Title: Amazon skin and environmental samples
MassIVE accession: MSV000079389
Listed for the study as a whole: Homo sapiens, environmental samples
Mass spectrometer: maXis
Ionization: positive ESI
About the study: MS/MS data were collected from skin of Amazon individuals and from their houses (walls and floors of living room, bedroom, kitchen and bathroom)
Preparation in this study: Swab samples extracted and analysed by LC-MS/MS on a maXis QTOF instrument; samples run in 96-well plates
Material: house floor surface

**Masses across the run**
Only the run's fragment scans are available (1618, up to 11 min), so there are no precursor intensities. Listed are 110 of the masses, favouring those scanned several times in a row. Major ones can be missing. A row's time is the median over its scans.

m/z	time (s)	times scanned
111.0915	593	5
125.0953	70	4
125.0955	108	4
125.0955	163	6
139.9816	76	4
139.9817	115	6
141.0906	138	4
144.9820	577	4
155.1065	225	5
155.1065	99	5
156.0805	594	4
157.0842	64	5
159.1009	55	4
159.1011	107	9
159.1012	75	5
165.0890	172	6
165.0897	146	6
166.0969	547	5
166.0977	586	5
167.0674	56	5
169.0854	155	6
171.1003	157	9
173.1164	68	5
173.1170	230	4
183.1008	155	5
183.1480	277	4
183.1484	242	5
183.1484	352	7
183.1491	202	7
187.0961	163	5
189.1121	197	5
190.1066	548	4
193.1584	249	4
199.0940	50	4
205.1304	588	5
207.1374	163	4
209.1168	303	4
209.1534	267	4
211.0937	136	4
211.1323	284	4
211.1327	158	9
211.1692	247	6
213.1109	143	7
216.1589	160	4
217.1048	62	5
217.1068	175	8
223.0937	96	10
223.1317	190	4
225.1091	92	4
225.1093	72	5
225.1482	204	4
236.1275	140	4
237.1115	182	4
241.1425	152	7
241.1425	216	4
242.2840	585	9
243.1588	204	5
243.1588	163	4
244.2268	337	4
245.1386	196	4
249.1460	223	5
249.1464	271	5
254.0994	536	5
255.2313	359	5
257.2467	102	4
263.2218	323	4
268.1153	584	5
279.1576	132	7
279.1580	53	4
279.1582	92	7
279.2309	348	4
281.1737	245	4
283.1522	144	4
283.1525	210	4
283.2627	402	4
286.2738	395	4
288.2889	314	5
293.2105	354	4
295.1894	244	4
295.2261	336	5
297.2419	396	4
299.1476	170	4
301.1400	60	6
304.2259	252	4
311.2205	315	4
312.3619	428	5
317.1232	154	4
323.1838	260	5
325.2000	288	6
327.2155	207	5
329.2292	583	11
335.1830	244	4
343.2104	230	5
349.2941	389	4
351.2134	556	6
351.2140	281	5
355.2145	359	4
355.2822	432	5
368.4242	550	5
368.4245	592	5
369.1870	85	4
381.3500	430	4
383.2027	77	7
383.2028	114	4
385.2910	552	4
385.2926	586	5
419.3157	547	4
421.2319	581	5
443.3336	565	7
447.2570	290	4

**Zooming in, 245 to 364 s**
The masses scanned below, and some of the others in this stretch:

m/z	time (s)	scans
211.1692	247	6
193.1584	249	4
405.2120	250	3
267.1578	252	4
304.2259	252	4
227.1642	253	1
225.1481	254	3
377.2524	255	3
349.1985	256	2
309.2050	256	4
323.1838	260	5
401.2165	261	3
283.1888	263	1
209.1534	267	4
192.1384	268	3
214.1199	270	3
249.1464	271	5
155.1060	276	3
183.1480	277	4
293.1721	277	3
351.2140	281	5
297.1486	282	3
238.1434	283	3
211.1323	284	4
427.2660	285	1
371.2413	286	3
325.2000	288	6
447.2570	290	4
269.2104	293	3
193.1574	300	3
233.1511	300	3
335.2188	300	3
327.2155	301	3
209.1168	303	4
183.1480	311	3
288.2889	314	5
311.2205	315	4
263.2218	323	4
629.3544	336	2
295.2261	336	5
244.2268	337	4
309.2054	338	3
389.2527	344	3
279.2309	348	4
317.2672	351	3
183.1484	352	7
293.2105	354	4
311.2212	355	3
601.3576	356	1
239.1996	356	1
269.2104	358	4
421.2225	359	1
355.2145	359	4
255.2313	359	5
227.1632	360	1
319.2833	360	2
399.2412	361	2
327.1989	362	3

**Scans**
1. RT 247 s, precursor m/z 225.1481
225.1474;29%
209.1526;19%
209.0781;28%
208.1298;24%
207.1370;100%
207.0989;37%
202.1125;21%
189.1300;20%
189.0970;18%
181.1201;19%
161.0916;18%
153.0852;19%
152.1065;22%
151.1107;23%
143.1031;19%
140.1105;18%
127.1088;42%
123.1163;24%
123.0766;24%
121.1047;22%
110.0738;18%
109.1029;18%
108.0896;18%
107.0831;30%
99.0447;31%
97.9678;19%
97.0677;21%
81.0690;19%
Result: Tentative composition C13H21O3+. Much of the strong signal is not assigned to this ion.

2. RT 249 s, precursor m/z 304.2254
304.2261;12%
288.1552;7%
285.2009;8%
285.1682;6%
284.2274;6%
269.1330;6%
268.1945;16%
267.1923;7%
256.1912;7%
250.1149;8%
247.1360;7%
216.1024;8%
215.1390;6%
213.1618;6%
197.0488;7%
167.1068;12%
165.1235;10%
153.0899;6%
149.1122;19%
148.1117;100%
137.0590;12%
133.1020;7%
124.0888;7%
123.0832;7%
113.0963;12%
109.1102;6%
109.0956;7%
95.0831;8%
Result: Fragments with one fitting formula: 148.1117 C10H14N+.

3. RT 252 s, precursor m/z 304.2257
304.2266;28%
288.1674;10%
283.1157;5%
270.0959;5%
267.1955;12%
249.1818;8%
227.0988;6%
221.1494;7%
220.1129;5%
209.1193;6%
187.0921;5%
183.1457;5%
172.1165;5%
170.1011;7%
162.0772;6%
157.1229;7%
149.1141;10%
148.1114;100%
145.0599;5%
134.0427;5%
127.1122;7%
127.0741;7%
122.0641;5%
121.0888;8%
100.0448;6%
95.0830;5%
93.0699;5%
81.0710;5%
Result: Fragments with one fitting formula: 157.1229 C9H17O2+, 148.1114 C10H14N+, 127.1122 C8H15O+, 93.0699 C7H9+. Formula candidates: C19H30NO2+, score 0.15.

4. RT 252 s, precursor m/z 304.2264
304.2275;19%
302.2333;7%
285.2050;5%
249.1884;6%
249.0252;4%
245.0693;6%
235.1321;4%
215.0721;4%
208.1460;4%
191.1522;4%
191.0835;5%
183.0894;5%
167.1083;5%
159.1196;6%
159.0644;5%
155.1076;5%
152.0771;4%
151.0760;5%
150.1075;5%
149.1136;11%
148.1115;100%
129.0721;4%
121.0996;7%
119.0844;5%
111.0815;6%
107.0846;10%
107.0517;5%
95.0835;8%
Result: Tentative composition C19H30NO2+.
Peaks: m/z 107.0846 C8H11+; m/z 111.0815 C7H11O+; m/z 148.1115 C10H14N+; m/z 151.0760 C9H11O2+; m/z 155.1076 C9H15O2+; m/z 304.2275 precursor

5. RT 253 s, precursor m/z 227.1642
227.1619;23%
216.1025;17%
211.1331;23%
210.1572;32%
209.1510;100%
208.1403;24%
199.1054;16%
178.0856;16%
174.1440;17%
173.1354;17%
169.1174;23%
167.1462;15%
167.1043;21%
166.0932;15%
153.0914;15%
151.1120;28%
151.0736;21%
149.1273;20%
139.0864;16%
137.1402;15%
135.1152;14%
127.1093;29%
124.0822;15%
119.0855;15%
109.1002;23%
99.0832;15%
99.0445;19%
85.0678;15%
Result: The ion is C13H23O3+. Much of the strong signal is not assigned to this ion.

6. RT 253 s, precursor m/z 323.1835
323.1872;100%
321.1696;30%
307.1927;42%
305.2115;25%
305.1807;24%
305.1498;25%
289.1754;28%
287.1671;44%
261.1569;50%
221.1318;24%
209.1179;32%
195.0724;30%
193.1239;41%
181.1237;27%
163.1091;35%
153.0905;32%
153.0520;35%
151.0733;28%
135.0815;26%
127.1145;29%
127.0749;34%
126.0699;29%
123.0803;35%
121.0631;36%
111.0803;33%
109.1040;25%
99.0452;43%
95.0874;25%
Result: Tentative composition C18H27O5+. This scan alone may not settle the call.

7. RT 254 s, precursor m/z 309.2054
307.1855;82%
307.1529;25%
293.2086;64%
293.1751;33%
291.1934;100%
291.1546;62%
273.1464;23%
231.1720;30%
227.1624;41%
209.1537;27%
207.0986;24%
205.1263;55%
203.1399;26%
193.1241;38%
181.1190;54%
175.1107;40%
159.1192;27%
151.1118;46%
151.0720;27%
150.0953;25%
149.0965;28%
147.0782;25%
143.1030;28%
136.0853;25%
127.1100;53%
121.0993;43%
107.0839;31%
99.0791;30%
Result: Neutral losses: H2O to 291.1934. Fragments with one fitting formula: 149.0965 C10H13O+.

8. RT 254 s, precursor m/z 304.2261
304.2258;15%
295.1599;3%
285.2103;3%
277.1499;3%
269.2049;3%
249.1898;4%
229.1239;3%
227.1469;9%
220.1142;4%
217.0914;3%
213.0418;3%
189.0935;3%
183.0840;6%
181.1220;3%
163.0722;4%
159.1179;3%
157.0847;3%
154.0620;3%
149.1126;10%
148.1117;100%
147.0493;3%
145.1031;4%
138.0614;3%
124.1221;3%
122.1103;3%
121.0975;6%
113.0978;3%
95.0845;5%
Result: Fragments with one fitting formula: 148.1117 C10H14N+. Formula candidates: C19H30NO2+, score 0.37.

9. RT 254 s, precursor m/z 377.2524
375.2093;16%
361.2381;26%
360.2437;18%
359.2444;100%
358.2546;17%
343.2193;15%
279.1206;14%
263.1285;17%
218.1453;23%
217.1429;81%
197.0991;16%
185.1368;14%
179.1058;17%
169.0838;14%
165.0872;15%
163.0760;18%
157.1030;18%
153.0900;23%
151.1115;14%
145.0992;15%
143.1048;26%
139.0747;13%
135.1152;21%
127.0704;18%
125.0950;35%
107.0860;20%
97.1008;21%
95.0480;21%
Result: The ion is C19H37O7+. This scan alone may not settle the call.

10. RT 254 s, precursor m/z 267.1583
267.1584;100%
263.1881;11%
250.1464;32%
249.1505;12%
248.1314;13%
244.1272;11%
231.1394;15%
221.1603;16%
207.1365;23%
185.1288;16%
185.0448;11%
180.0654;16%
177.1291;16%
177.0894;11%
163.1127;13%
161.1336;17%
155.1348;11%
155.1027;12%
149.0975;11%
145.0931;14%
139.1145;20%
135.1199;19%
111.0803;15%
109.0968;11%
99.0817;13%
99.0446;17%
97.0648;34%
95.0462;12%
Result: Tentative composition C15H23O4+.

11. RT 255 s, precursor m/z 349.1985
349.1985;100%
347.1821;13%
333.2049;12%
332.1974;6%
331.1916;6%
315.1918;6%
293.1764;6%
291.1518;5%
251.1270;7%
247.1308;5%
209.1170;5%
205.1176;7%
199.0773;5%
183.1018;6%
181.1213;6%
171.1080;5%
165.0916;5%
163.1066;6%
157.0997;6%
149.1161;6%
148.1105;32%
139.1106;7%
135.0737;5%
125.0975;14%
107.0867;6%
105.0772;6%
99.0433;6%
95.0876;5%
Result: Tentative composition C18H30NaO5+. This ion alone may not settle the call.

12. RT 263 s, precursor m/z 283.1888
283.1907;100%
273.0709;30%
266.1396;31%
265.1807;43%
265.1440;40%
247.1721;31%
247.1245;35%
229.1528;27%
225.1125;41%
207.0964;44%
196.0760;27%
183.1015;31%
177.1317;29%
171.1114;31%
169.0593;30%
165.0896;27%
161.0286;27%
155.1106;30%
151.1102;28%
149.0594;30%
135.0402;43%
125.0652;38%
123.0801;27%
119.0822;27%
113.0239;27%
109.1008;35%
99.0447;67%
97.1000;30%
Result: Tentative composition C16H27O4+. The call may need more than this one scan. Much of the strong signal is not assigned to this ion.

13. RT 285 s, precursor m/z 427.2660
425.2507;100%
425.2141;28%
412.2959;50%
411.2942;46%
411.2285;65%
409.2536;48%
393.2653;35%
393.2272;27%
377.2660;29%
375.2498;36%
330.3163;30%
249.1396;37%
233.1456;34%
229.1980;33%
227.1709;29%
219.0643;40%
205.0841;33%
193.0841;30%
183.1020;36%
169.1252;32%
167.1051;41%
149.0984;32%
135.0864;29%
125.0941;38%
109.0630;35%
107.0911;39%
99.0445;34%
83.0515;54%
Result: Neutral losses: H2O to 409.2536. Fragments with one fitting formula: 99.0445 C5H7O2+.

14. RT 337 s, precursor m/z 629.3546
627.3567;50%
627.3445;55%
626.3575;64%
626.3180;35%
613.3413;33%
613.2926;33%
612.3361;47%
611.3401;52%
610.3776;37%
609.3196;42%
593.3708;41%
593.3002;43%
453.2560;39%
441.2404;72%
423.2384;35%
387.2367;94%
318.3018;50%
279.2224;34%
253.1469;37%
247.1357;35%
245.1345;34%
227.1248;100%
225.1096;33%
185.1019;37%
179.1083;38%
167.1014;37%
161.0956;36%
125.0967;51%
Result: Formula C29H47ClF2N8O3 ([M+H]+), rings plus double bonds: 9. No structure assigned.
Peaks: m/z 125.0967 C8H13O+; m/z 179.1083 C8H16FO3+; m/z 593.3708 C29H47F2N8O3+; m/z 611.3401 C29H46ClF2N8O2+

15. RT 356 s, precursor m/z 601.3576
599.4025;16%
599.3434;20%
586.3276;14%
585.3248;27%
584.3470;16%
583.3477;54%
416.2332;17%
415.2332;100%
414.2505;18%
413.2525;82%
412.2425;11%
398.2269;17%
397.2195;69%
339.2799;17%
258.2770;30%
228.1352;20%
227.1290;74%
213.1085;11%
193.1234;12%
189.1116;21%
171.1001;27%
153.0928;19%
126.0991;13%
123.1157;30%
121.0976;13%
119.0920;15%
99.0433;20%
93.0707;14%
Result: [M+H]+ of C31H52O11; a weak lead is CC(C)(C)C(=O)OCC1OC(OC(=O)C(C)(C)C)C(OC(=O)C(C)(C)C)C(OC(=O)C(C)(C)C)C1OC(=O)C(C)(C)C or something close to it.
Peaks: m/z 93.0707 C7H9+; m/z 99.0433 C5H7O2+; m/z 189.1116 C9H17O4+; m/z 193.1234 C12H17O2+; m/z 227.1290 C12H19O4+; m/z 397.2195 C21H33O7+; m/z 413.2525 C22H37O7+; m/z 415.2332 C21H35O8+; m/z 583.3477 C31H51O10+; m/z 585.3248 C30H49O11+

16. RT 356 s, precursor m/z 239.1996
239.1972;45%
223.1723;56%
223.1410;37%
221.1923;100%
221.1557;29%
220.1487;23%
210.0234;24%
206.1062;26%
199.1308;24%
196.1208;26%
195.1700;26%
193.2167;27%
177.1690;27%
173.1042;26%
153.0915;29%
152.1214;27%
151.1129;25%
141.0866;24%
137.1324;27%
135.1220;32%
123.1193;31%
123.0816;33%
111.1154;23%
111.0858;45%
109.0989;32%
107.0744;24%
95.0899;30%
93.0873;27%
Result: Tentative composition C15H27O2+. Much of the strong signal is not assigned to this ion.

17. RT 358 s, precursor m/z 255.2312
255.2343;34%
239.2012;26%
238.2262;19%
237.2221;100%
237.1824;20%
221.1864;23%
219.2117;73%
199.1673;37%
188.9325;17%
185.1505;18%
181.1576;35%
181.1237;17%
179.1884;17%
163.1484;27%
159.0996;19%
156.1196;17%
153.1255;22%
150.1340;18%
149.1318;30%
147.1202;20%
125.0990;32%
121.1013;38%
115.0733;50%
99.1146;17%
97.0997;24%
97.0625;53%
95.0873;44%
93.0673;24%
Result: The ion is C16H31O2+. Much of the strong signal is not assigned to this ion.

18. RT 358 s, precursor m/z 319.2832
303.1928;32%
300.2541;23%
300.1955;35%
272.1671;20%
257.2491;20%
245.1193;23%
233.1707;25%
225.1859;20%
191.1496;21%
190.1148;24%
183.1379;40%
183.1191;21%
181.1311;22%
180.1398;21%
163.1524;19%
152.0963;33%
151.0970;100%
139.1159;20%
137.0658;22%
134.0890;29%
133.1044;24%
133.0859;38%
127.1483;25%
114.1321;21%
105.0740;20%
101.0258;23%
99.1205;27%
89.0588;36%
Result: Tentative composition C18H39O4+. This scan alone may not settle the call. Much of the strong signal is not assigned to this ion.

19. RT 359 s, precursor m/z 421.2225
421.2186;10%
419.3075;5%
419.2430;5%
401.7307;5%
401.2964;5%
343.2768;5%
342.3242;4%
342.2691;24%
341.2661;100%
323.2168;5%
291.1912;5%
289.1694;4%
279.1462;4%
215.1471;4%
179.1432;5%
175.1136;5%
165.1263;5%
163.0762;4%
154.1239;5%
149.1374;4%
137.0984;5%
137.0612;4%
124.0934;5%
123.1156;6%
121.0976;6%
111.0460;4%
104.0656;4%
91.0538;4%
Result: C18H38NaO7S+; most likely C18H38O7S as [M+Na]+. No structure assigned. This scan alone may not settle the call.
Chance of each structure for C18H38O7S [M+Na]+: 2-[2-(2-dodecoxyethoxy)ethoxy]ethyl hydrogen sulfate, CCCCCCCCCCCCOCCOCCOCCOS(=O)(=O)O, p=40%; not listed, p=60%
Peaks: m/z 91.0538 C7H7+; m/z 163.0762 C10H11O2+; m/z 165.1263 C11H17O+; m/z 179.1432 C12H19O+; m/z 215.1471 C12H23OS+; m/z 341.2661 C18H38NaO4+; m/z 421.2186 precursor

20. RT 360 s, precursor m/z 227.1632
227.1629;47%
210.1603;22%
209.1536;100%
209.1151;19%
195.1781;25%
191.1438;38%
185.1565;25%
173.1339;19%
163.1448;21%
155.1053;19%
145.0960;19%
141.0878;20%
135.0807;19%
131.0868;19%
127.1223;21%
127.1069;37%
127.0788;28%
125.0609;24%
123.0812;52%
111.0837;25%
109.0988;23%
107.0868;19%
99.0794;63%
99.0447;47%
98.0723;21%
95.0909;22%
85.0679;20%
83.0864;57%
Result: The ion is C13H23O3+. This scan alone may not settle the call.

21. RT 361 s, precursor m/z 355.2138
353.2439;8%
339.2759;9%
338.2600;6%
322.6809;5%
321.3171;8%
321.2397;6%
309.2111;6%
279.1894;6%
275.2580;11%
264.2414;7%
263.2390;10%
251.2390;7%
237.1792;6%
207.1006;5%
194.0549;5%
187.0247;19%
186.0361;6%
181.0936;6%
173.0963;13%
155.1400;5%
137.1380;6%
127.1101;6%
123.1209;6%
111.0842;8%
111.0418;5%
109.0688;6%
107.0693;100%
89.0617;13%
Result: [M+H]+ of C16H34O6S; a weak lead is 2-(2-dodecoxyethoxy)ethyl hydrogen sulfate, CCCCCCCCCCCCOCCOCCOS(=O)(=O)O or something close to it. Class: Organic sulfuric acids and derivatives. This scan alone may not settle the call.
Peaks: m/z 107.0693 C4H11O3+; m/z 173.0963 C12H13O+; m/z 275.2580 C16H35O3+; m/z 309.2111 C15H33O4S+

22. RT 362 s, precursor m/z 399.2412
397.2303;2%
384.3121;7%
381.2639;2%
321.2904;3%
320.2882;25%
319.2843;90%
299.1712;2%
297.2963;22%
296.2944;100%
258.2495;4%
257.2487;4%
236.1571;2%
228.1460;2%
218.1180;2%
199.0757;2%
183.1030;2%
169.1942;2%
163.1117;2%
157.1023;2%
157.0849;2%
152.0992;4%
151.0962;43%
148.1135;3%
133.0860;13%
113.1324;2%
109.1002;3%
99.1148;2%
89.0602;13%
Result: Elutes with scan 19, and the two masses fit one molecule, C18H38O7S, as [M+Na]+ there and [M+H]+ here. That would make the ion C18H39O7S+.
Chance of each structure for C18H38O7S [M+H]+: 2-[2-(2-dodecoxyethoxy)ethoxy]ethyl hydrogen sulfate, CCCCCCCCCCCCOCCOCCOCCOS(=O)(=O)O, p=50%; not listed, p=50%
Peaks: m/z 89.0602 C4H9O2+; m/z 133.0860 C6H13O3+; m/z 151.0962 C6H15O4+; m/z 257.2487 C16H33O2+; m/z 319.2843 C18H39O4+

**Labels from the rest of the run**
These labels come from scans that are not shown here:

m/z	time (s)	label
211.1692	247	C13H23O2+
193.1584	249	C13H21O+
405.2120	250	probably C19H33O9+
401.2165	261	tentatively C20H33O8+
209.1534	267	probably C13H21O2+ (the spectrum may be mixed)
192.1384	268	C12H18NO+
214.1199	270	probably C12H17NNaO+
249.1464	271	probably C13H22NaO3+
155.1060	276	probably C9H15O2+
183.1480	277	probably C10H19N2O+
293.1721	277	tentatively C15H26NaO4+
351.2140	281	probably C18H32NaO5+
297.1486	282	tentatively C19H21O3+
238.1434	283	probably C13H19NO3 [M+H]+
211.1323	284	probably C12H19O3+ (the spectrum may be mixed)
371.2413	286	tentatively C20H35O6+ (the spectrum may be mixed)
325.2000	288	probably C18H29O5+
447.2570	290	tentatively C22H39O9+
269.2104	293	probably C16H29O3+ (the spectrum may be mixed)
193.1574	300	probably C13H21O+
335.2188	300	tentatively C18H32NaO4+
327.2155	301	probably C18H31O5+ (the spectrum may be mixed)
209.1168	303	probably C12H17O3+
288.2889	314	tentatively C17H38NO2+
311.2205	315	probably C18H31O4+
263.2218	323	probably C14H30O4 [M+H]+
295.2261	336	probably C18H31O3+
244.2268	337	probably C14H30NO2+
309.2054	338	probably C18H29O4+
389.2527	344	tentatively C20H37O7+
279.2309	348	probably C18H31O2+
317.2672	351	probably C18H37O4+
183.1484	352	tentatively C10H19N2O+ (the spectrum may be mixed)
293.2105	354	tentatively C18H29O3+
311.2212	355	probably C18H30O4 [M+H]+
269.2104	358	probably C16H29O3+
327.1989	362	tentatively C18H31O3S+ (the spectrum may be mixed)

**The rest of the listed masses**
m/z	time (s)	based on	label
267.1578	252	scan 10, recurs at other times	tentatively C15H23O4+ (perhaps background, or a peak's tail)
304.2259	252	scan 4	tentatively C19H30NO2+
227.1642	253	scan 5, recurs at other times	probably C13H23O3+ (the spectrum may be mixed) (perhaps background, or a peak's tail)
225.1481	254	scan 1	tentatively C13H21O3+ (the spectrum may be mixed)
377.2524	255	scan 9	probably C19H37O7+
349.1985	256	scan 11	tentatively C18H30NaO5+
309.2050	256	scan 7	no label
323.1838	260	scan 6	tentatively C18H27O5+
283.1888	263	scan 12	tentatively C16H27O4+ (the spectrum may be mixed)
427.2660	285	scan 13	no label
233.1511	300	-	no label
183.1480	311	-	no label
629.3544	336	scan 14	probably C29H47ClF2N8O3 [M+H]+
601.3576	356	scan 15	tentatively CC(C)(C)C(=O)OCC1OC(OC(=O)C(C)(C)C)C(OC(=O)C(C)(C)C)C(OC(=O)C(C)(C)C)C1OC(=O)C(C)(C)C or an isomer, C31H52O11 [M+H]+
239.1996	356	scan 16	tentatively C15H27O2+ (the spectrum may be mixed)
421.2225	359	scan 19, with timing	probably [M+Na]+ of the molecule that gives 399.2412 (C18H38O7S)
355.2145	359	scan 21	tentatively 2-(2-dodecoxyethoxy)ethyl hydrogen sulfate or an isomer, C16H34O6S [M+H]+, usually a lab contaminant
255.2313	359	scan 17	probably C16H31O2+ (the spectrum may be mixed)
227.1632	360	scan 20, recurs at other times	probably C13H23O3+ (perhaps background, or a peak's tail)
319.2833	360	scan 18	tentatively C18H39O4+ (the spectrum may be mixed)
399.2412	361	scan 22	probably C18H38O7S [M+H]+

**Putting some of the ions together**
- At 361 s, 2 masses probably come from one molecule, C18H38O7S: 399.2412 [M+H]+ and 421.2225 [M+Na]+.